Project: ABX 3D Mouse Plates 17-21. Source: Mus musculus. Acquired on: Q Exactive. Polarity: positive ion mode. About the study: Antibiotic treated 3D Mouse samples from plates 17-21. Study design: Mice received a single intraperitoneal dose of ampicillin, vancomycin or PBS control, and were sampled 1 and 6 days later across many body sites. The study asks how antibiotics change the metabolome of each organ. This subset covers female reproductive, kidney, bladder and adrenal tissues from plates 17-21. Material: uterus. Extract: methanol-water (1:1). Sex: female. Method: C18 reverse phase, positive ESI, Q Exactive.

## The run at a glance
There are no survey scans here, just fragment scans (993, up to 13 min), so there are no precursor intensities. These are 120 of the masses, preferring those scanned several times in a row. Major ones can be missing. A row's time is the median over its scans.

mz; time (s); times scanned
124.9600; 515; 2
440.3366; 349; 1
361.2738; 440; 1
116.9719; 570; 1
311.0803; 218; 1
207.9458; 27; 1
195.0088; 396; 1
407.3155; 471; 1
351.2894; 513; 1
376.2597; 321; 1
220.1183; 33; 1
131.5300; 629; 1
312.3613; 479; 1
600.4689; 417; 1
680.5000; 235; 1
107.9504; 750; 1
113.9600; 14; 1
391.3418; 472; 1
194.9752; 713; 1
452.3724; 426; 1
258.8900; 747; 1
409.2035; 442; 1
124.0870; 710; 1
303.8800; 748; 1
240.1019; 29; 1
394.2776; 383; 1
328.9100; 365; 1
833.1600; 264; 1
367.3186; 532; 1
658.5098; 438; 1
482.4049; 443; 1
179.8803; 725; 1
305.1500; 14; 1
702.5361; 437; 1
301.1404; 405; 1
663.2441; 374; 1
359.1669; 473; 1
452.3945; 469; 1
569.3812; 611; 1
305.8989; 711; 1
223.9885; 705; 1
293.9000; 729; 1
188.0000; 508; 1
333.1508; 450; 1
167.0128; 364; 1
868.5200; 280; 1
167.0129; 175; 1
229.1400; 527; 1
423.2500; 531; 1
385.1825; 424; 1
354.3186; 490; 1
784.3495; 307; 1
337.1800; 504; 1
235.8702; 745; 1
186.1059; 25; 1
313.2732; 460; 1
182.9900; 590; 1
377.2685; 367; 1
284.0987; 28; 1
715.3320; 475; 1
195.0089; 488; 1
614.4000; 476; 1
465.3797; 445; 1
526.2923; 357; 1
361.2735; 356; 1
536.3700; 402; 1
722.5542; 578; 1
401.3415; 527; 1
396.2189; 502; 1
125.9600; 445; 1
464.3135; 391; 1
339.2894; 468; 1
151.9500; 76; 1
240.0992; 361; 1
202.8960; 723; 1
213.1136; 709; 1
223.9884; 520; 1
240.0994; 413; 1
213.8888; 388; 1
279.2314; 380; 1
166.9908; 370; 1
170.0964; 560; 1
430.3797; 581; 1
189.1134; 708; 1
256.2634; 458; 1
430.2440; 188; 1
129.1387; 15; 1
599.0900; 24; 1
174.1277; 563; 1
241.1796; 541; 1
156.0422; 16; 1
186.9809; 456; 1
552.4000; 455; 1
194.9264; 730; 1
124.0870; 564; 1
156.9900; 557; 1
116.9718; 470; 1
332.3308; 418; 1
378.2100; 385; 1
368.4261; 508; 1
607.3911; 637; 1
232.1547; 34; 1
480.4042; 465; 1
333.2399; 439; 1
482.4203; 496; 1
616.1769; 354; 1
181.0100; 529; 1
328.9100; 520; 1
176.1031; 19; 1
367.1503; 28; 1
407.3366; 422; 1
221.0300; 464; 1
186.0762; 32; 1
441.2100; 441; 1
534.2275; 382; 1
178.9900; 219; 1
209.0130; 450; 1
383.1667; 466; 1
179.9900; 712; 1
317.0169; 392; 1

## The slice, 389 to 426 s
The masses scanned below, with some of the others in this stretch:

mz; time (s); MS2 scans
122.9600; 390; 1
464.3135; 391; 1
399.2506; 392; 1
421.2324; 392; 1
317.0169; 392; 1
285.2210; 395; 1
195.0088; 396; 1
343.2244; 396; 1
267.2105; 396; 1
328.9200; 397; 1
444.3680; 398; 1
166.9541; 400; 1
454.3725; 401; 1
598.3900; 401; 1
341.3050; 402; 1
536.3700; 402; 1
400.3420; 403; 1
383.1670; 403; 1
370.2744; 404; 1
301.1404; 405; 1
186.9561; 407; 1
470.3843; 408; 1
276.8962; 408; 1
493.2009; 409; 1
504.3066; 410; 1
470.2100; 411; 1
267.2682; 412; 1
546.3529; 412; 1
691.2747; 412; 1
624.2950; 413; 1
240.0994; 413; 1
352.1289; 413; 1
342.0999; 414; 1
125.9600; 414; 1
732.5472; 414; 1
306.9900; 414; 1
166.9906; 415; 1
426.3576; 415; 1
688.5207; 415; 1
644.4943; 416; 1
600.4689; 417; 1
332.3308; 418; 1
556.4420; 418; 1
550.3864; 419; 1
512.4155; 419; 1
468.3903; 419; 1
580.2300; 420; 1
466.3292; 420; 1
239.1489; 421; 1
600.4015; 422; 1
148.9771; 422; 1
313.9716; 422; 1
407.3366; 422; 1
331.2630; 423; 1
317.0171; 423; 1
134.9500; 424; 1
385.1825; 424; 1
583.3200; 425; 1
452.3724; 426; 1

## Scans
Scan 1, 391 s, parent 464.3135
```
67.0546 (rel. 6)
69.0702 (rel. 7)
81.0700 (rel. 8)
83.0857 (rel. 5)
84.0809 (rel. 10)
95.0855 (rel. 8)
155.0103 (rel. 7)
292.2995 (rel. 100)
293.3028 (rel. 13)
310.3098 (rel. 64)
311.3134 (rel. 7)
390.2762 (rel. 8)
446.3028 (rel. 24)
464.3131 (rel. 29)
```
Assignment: C23H47NO6P+; most likely C23H46NO6P as [M+H]+. No structure assigned. Confidence 0.98. Likely class: Glycerophospholipids.
Ranked candidates for C23H46NO6P [M+H]+: CCCCCC=CCC=CCCCCCCCCNCCOP(=O)(O)OCC(O)CO (in silico) (0.13); other (0.87)
Peaks: 67.0546 C5H7+; 69.0702 C5H9+; 81.0700 C6H9+; 83.0857 C6H11+; 84.0809 C5H10N+; 95.0855 C7H11+; 155.0103 C3H8O5P+; 292.2995 C20H38N+; 310.3098 C20H40NO+; 390.2762 C20H41NO4P+; 446.3028 C23H45NO5P+; 464.3131 precursor

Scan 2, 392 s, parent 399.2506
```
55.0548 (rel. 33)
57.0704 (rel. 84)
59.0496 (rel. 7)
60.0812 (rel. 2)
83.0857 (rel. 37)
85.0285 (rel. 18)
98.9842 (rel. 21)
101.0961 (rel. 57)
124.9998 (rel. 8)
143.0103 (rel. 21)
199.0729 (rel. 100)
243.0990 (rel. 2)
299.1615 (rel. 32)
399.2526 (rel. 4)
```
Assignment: Tri(butoxyethyl)phosphate, CCCCOCCOP(=O)(OCCOCCCC)OCCOCCCC; C18H39O7P, [M+H]+. No standard was run. Confidence 0.97. Likely class: Organic phosphoric acids and derivatives.
Ranked candidates for C18H39O7P [M+H]+: Tri(butoxyethyl)phosphate, CCCCOCCOP(=O)(OCCOCCCC)OCCOCCCC (0.97); other (0.03)
Peaks: 55.0548 C4H7+; 57.0704 C4H9+ (*CCCC); 59.0496 C3H7O+; 83.0857 C6H11+; 85.0285 C4H5O2+; 98.9842 H4O4P+; 101.0961 C6H13O+ (*CCOCCCC); 124.9998 C2H6O4P+; 143.0103 C2H8O5P+; 199.0729 C6H16O5P+; 299.1615 C12H28O6P+ (*OP(=O)(OCCOCCCC)OCCOCCCC); 399.2526 precursor

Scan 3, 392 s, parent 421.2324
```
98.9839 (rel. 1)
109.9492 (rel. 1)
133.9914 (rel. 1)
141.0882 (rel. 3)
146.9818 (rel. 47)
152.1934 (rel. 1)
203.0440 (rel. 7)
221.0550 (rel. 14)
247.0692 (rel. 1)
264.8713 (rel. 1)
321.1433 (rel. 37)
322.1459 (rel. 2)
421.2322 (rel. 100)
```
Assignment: Comes out with scan 2, and together they fit one molecule, C18H39O7P, as [M+H]+ there and [M+Na]+ here. So this ion is probably C18H39NaO7P+.
Ranked candidates for C18H39O7P [M+Na]+: Tri(butoxyethyl)phosphate, CCCCOCCOP(=O)(OCCOCCCC)OCCOCCCC (0.17); other (0.83)
Peaks: 141.0882 C6H14NaO2+; 146.9818 C2H5NaO4P+; 203.0440 C6H13NaO4P+; 221.0550 C6H15NaO5P+; 321.1433 C12H27NaO6P+; 421.2322 precursor

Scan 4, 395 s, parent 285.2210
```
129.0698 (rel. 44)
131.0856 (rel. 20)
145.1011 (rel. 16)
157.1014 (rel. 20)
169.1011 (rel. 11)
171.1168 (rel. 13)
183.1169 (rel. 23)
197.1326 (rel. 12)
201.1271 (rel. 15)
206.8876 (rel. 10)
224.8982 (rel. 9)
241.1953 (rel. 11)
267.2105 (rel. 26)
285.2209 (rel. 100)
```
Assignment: The ion is C20H29O+. Confidence 1.00.
Peaks: 129.0698 C10H9+; 131.0856 C10H11+; 145.1011 C11H13+; 157.1014 C12H13+; 169.1011 C13H13+; 171.1168 C13H15+; 183.1169 C14H15+; 197.1326 C15H17+; 201.1271 C14H17O+; 241.1953 C18H25+; 267.2105 C20H27+; 285.2209 precursor

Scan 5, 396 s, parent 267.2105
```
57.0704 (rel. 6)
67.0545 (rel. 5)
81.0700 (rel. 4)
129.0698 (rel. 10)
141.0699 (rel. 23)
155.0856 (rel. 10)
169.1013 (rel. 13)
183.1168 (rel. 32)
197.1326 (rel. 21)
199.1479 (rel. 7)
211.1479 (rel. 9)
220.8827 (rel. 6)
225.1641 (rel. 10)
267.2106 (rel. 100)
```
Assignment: The ion is C20H27+. Confidence 0.97.
Ranked candidates for C20H28O [M+H-H2O]+: Dehydroabietal, CC(C)c1ccc2c(c1)CCC1C(C)(C=O)CCCC21C (0.22); other (0.78)
Peaks: 57.0704 C4H9+; 67.0545 C5H7+; 81.0700 C6H9+; 129.0698 C10H9+; 141.0699 C11H9+; 155.0856 C12H11+; 169.1013 C13H13+; 183.1168 C14H15+; 197.1326 C15H17+; 199.1479 C15H19+; 211.1479 C16H19+; 225.1641 C17H21+; 267.2106 precursor

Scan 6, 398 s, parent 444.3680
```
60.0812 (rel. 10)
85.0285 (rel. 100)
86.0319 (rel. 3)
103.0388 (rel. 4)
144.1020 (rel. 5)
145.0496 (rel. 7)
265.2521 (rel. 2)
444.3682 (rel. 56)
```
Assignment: [M+H]+ of CAR 18:0;O, C25H49NO5 (rule-based lipid annotation).
Peaks: 60.0812 C3H10N+; 85.0285 C4H5O2+; 144.1020 C7H14NO2+; 145.0496 C6H9O4+; 444.3682 precursor

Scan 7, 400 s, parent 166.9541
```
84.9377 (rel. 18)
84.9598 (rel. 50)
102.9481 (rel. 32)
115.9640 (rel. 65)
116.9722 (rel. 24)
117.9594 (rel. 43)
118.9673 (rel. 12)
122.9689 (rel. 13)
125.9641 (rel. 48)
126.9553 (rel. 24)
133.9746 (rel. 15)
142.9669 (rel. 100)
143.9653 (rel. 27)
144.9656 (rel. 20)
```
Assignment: Likely inorganic or metal-containing ion. Confidence 0.80.

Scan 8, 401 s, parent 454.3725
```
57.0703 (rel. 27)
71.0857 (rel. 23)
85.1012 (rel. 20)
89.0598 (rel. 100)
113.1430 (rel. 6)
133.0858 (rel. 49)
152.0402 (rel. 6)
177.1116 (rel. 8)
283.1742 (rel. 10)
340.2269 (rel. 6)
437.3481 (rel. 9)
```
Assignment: Tentatively CCCCCCCCCCCOCCOCCOCCOCCOCCOCCO or a related isomer (C23H48O7, [M+NH4]+). Confidence 0.67. Likely class: Organooxygen compounds.
Peaks: 57.0703 C4H9+; 71.0857 C5H11+; 85.1012 C6H13+; 89.0598 C4H9O2+; 133.0858 C6H13O3+; 177.1116 C8H17O4+; 283.1742 C12H27O7+; 437.3481 C23H49O7+

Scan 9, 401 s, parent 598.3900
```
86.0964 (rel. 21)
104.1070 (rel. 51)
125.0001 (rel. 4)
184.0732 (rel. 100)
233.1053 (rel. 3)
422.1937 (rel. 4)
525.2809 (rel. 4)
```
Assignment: Probably LPC 24:5, C32H56NO7P, as [M+H]+. Confidence 0.70.
Peaks: 86.0964 C5H12N+; 104.1070 C5H14NO+; 184.0732 C5H15NO4P+

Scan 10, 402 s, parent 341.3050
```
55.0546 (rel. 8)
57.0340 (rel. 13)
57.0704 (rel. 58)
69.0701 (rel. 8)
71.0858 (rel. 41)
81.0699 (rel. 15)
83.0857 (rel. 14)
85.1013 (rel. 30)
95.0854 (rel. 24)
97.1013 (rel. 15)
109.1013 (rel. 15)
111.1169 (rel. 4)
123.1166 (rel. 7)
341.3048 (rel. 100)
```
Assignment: The ion is C21H41O3+. Confidence 1.00. Likely class: Glycerolipids.
Peaks: 55.0546 C4H7+; 57.0340 C3H5O+; 57.0704 C4H9+; 69.0701 C5H9+; 71.0858 C5H11+; 81.0699 C6H9+; 83.0857 C6H11+; 85.1013 C6H13+; 95.0854 C7H11+; 97.1013 C7H13+; 109.1013 C8H13+; 111.1169 C8H15+; 123.1166 C9H15+; 341.3048 precursor

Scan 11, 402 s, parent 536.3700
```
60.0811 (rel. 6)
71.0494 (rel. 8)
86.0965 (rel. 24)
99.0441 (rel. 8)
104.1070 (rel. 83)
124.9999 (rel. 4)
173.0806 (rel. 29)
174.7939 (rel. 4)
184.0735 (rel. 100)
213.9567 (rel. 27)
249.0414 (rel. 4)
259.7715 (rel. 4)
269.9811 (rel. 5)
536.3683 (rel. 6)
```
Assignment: Level 3: LPC 19:1 | C27H54NO7P | [M+H]+.
Peaks: 60.0811 C3H10N+; 71.0494 C4H7O+; 86.0965 C5H12N+; 99.0441 C5H7O2+; 104.1070 C5H14NO+; 124.9999 C2H6O4P+; 173.0806 C8H13O4+; 184.0735 C5H15NO4P+; 536.3683 precursor

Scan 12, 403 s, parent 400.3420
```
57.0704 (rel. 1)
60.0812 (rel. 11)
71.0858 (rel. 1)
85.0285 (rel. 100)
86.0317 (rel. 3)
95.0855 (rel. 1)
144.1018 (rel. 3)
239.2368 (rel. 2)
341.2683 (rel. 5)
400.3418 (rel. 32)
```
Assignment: The ion is C23H46NO4+. Confidence 1.00. Likely class: Fatty Acyls.
Peaks: 60.0812 C3H10N+; 85.0285 C4H5O2+; 341.2683 C20H37O4+; 400.3418 precursor

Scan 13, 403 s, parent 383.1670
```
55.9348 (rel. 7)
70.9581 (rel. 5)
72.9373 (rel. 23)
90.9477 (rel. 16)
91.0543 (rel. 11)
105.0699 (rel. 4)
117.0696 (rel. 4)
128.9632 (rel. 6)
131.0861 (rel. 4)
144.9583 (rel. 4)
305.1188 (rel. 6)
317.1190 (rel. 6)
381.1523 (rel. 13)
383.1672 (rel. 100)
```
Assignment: Formula: undetermined. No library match.

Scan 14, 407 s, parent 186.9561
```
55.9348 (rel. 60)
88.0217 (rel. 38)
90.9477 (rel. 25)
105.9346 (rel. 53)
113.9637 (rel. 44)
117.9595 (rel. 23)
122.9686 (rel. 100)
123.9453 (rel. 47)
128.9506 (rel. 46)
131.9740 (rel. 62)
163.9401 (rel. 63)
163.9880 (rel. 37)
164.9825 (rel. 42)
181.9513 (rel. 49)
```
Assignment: Likely inorganic or metal-containing ion. Confidence 0.80.

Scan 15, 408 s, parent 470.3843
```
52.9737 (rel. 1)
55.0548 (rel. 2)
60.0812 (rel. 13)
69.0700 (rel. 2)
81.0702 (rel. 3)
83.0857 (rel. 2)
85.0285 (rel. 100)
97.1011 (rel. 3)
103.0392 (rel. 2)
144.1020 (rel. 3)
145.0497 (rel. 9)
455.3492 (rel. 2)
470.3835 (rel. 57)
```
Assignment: Level 3: CAR 20:1;O | C27H51NO5 | [M+H]+.
Peaks: 60.0812 C3H10N+; 85.0285 C4H5O2+; 145.0497 C6H9O4+; 470.3835 precursor

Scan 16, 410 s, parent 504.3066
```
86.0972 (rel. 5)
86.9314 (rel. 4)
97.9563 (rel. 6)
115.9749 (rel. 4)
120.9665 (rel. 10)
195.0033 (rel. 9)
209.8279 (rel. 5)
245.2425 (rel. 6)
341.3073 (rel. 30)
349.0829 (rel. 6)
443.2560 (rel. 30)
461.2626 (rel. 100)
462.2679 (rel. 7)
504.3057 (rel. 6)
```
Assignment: Lipid LPE 18:0 (C23H48NO7P, [M+Na]+), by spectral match. Belongs to lysophosphatidylethanolamine.
Peaks: 195.0033 C3H9NaO6P+; 461.2626 C21H43NaO7P+; 504.3057 precursor

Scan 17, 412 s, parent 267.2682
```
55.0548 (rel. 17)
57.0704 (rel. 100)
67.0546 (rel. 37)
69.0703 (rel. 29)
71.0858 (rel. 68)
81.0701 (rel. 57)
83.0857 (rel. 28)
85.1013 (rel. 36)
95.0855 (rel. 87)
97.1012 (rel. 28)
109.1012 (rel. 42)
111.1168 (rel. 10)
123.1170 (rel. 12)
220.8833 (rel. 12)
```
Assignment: The ion is C18H35O+. Confidence 1.00. Likely class: Fatty Acyls.
Peaks: 55.0548 C4H7+; 57.0704 C4H9+; 67.0546 C5H7+; 69.0703 C5H9+; 71.0858 C5H11+; 81.0701 C6H9+; 83.0857 C6H11+; 85.1013 C6H13+; 95.0855 C7H11+; 97.1012 C7H13+; 109.1012 C8H13+; 111.1168 C8H15+; 123.1170 C9H15+

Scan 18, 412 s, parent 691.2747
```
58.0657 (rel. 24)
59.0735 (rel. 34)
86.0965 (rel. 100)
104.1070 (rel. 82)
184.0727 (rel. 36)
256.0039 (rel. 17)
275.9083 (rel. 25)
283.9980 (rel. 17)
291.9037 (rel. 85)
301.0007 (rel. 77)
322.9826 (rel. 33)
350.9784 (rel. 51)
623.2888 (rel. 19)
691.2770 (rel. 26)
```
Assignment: Formula: undetermined. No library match.

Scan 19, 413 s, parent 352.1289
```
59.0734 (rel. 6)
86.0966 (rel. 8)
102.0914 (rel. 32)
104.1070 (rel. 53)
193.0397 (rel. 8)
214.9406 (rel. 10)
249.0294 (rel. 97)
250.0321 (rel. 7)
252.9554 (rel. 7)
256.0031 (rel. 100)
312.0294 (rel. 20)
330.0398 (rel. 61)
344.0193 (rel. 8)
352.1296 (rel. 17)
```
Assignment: Formula: undetermined. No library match.

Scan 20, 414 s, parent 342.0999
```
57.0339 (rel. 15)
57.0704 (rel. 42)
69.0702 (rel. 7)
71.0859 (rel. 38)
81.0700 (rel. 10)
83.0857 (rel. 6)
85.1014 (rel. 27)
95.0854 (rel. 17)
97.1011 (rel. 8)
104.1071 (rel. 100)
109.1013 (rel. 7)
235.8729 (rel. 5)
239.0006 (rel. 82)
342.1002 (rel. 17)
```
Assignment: Ranked ion formulas (unconfirmed): C18H17ClN3O2+, score 0.54; C15H20NO6S+, score 0.23; C17H17N3O3P+, score 0.16. The first would be C18H16ClN3O2 as [M+H]+. Under C18H17ClN3O2+: fragments: 109.1013 C8H13+, 95.0854 C7H11+, 83.0857 C6H11+, 81.0700 C6H9+, 71.0859 C5H11+, 69.0702 C5H9+, 57.0704 C4H9+, 57.0339 C3H5O+. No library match.

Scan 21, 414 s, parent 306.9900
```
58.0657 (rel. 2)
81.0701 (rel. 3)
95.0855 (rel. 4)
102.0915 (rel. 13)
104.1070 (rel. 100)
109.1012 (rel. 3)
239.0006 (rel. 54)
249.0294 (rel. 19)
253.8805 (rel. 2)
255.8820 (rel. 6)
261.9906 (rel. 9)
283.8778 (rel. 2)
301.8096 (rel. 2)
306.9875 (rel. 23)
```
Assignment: Formula: undetermined. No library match.

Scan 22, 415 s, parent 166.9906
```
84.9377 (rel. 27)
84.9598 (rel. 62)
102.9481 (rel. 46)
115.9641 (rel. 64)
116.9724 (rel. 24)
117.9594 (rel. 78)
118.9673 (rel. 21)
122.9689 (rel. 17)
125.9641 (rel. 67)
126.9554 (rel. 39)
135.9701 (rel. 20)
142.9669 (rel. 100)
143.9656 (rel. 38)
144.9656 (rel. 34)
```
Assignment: Likely inorganic or metal-containing ion. Confidence 0.80.

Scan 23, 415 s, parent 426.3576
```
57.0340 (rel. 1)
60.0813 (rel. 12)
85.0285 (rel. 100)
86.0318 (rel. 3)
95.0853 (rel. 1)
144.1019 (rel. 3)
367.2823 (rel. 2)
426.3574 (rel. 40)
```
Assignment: The ion is C25H48NO4+. Confidence 1.00. Likely class: Fatty Acyls.
Peaks: 60.0813 C3H10N+; 85.0285 C4H5O2+; 426.3574 precursor

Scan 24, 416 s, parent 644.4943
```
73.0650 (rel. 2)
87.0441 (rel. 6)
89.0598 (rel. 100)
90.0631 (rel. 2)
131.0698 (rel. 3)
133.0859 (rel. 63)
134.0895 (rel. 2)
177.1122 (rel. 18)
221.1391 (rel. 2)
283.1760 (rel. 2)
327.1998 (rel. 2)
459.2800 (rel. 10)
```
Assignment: C32H70NO11+; most likely C32H66O11 as [M+NH4]+. No structure assigned. Confidence 0.90. Likely class: Organooxygen compounds.
Ranked candidates for C32H66O11 [M+NH4]+: CCCCCCCCCCCCOCCOCCOCCOCCOCCOCCOCCOCCOCCOCCO (0.37); CC(C)CC(C)CC(CC(C)C)OCCOCCOCCOCCOCCOCCOCCOCCOCCOCCO (0.06); CCCCCCCCCCC(C)OCCOCCOCCOCCOCCOCCOCCOCCOCCOCCO (in silico) (0.04); other (0.53)
Peaks: 87.0441 C4H7O2+; 89.0598 C4H9O2+; 133.0859 C6H13O3+; 177.1122 C8H17O4+; 459.2800 C20H43O11+

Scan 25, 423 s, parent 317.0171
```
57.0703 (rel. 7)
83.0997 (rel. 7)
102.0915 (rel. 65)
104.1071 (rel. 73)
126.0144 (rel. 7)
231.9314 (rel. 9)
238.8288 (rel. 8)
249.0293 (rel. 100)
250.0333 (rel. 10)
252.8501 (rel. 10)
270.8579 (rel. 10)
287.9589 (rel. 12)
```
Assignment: Ranked ion formulas (unconfirmed): C12H14ClN2O2S2+, score 0.26. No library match.

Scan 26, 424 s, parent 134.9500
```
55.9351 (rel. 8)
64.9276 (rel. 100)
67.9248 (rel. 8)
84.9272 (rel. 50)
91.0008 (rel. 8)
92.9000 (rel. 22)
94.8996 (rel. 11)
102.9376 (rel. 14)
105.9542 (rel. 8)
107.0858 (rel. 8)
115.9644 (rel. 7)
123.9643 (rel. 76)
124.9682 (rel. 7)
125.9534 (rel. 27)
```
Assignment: Likely inorganic or metal-containing ion. Confidence 0.80.

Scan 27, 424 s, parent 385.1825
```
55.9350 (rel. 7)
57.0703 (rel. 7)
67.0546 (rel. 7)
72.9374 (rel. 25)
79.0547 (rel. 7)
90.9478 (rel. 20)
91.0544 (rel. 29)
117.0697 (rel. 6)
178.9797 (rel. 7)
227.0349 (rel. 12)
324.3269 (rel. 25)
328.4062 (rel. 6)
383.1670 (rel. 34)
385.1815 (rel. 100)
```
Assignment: Formula: undetermined. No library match.

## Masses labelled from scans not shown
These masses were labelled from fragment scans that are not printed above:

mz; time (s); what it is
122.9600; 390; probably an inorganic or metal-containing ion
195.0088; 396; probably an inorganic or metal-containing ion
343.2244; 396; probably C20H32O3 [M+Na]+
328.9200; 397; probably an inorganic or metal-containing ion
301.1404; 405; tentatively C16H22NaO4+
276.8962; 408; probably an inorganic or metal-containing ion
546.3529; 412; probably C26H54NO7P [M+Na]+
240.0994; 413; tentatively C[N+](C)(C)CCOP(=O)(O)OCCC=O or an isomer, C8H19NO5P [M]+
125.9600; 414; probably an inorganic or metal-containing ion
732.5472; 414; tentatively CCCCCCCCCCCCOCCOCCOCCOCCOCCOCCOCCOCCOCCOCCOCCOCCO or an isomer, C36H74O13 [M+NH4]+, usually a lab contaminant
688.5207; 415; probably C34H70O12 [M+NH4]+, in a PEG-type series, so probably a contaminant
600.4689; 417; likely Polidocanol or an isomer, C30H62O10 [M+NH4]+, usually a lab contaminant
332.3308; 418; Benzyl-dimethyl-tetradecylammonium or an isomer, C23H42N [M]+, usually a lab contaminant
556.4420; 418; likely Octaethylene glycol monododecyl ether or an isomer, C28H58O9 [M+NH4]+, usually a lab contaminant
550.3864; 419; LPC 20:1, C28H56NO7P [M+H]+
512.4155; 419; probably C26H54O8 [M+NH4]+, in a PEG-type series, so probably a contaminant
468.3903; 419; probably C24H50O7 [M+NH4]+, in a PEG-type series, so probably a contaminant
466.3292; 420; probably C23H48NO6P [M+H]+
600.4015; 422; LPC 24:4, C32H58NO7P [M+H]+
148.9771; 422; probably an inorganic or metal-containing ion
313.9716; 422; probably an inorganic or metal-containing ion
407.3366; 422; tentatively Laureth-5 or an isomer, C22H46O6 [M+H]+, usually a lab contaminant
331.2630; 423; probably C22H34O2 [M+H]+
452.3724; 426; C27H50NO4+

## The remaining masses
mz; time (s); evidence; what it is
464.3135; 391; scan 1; probably C23H46NO6P [M+H]+
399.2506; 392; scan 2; Tri(butoxyethyl)phosphate, C18H39O7P [M+H]+, usually a lab contaminant
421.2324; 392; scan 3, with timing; probably [M+Na]+ of the molecule that gives 399.2506 (Tri(butoxyethyl)phosphate), usually a lab contaminant
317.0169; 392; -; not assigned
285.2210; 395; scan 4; C20H29O+
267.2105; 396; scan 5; C20H27+
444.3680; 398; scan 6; CAR 18:0;O, C25H49NO5 [M+H]+
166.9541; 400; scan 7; probably an inorganic or metal-containing ion
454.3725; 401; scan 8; tentatively CCCCCCCCCCCOCCOCCOCCOCCOCCOCCO or an isomer, C23H48O7 [M+NH4]+, usually a lab contaminant
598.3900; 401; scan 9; likely LPC 24:5, C32H56NO7P [M+H]+
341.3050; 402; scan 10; C21H41O3+
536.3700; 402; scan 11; LPC 19:1, C27H54NO7P [M+H]+
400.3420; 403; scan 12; C23H46NO4+
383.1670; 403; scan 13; not assigned
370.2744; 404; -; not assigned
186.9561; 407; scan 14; probably an inorganic or metal-containing ion
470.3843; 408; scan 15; CAR 20:1;O, C27H51NO5 [M+H]+
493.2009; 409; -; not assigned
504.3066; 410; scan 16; putatively LPE 18:0, C23H48NO7P [M+Na]+
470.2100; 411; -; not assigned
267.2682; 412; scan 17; C18H35O+
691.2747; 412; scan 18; not assigned
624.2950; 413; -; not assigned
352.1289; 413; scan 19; not assigned
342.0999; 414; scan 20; not assigned
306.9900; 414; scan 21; not assigned
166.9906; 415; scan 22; probably an inorganic or metal-containing ion
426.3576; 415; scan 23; C25H48NO4+
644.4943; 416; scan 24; probably C32H66O11 [M+NH4]+, in a PEG-type series, so probably a contaminant
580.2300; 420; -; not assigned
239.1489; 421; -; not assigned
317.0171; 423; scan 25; not assigned
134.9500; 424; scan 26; probably an inorganic or metal-containing ion
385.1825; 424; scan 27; not assigned
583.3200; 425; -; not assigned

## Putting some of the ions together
- At 392 s, 2 masses probably come from one molecule, Tri(butoxyethyl)phosphate (C18H39O7P), usually a lab contaminant: 399.2506 [M+H]+ and 421.2324 [M+Na]+.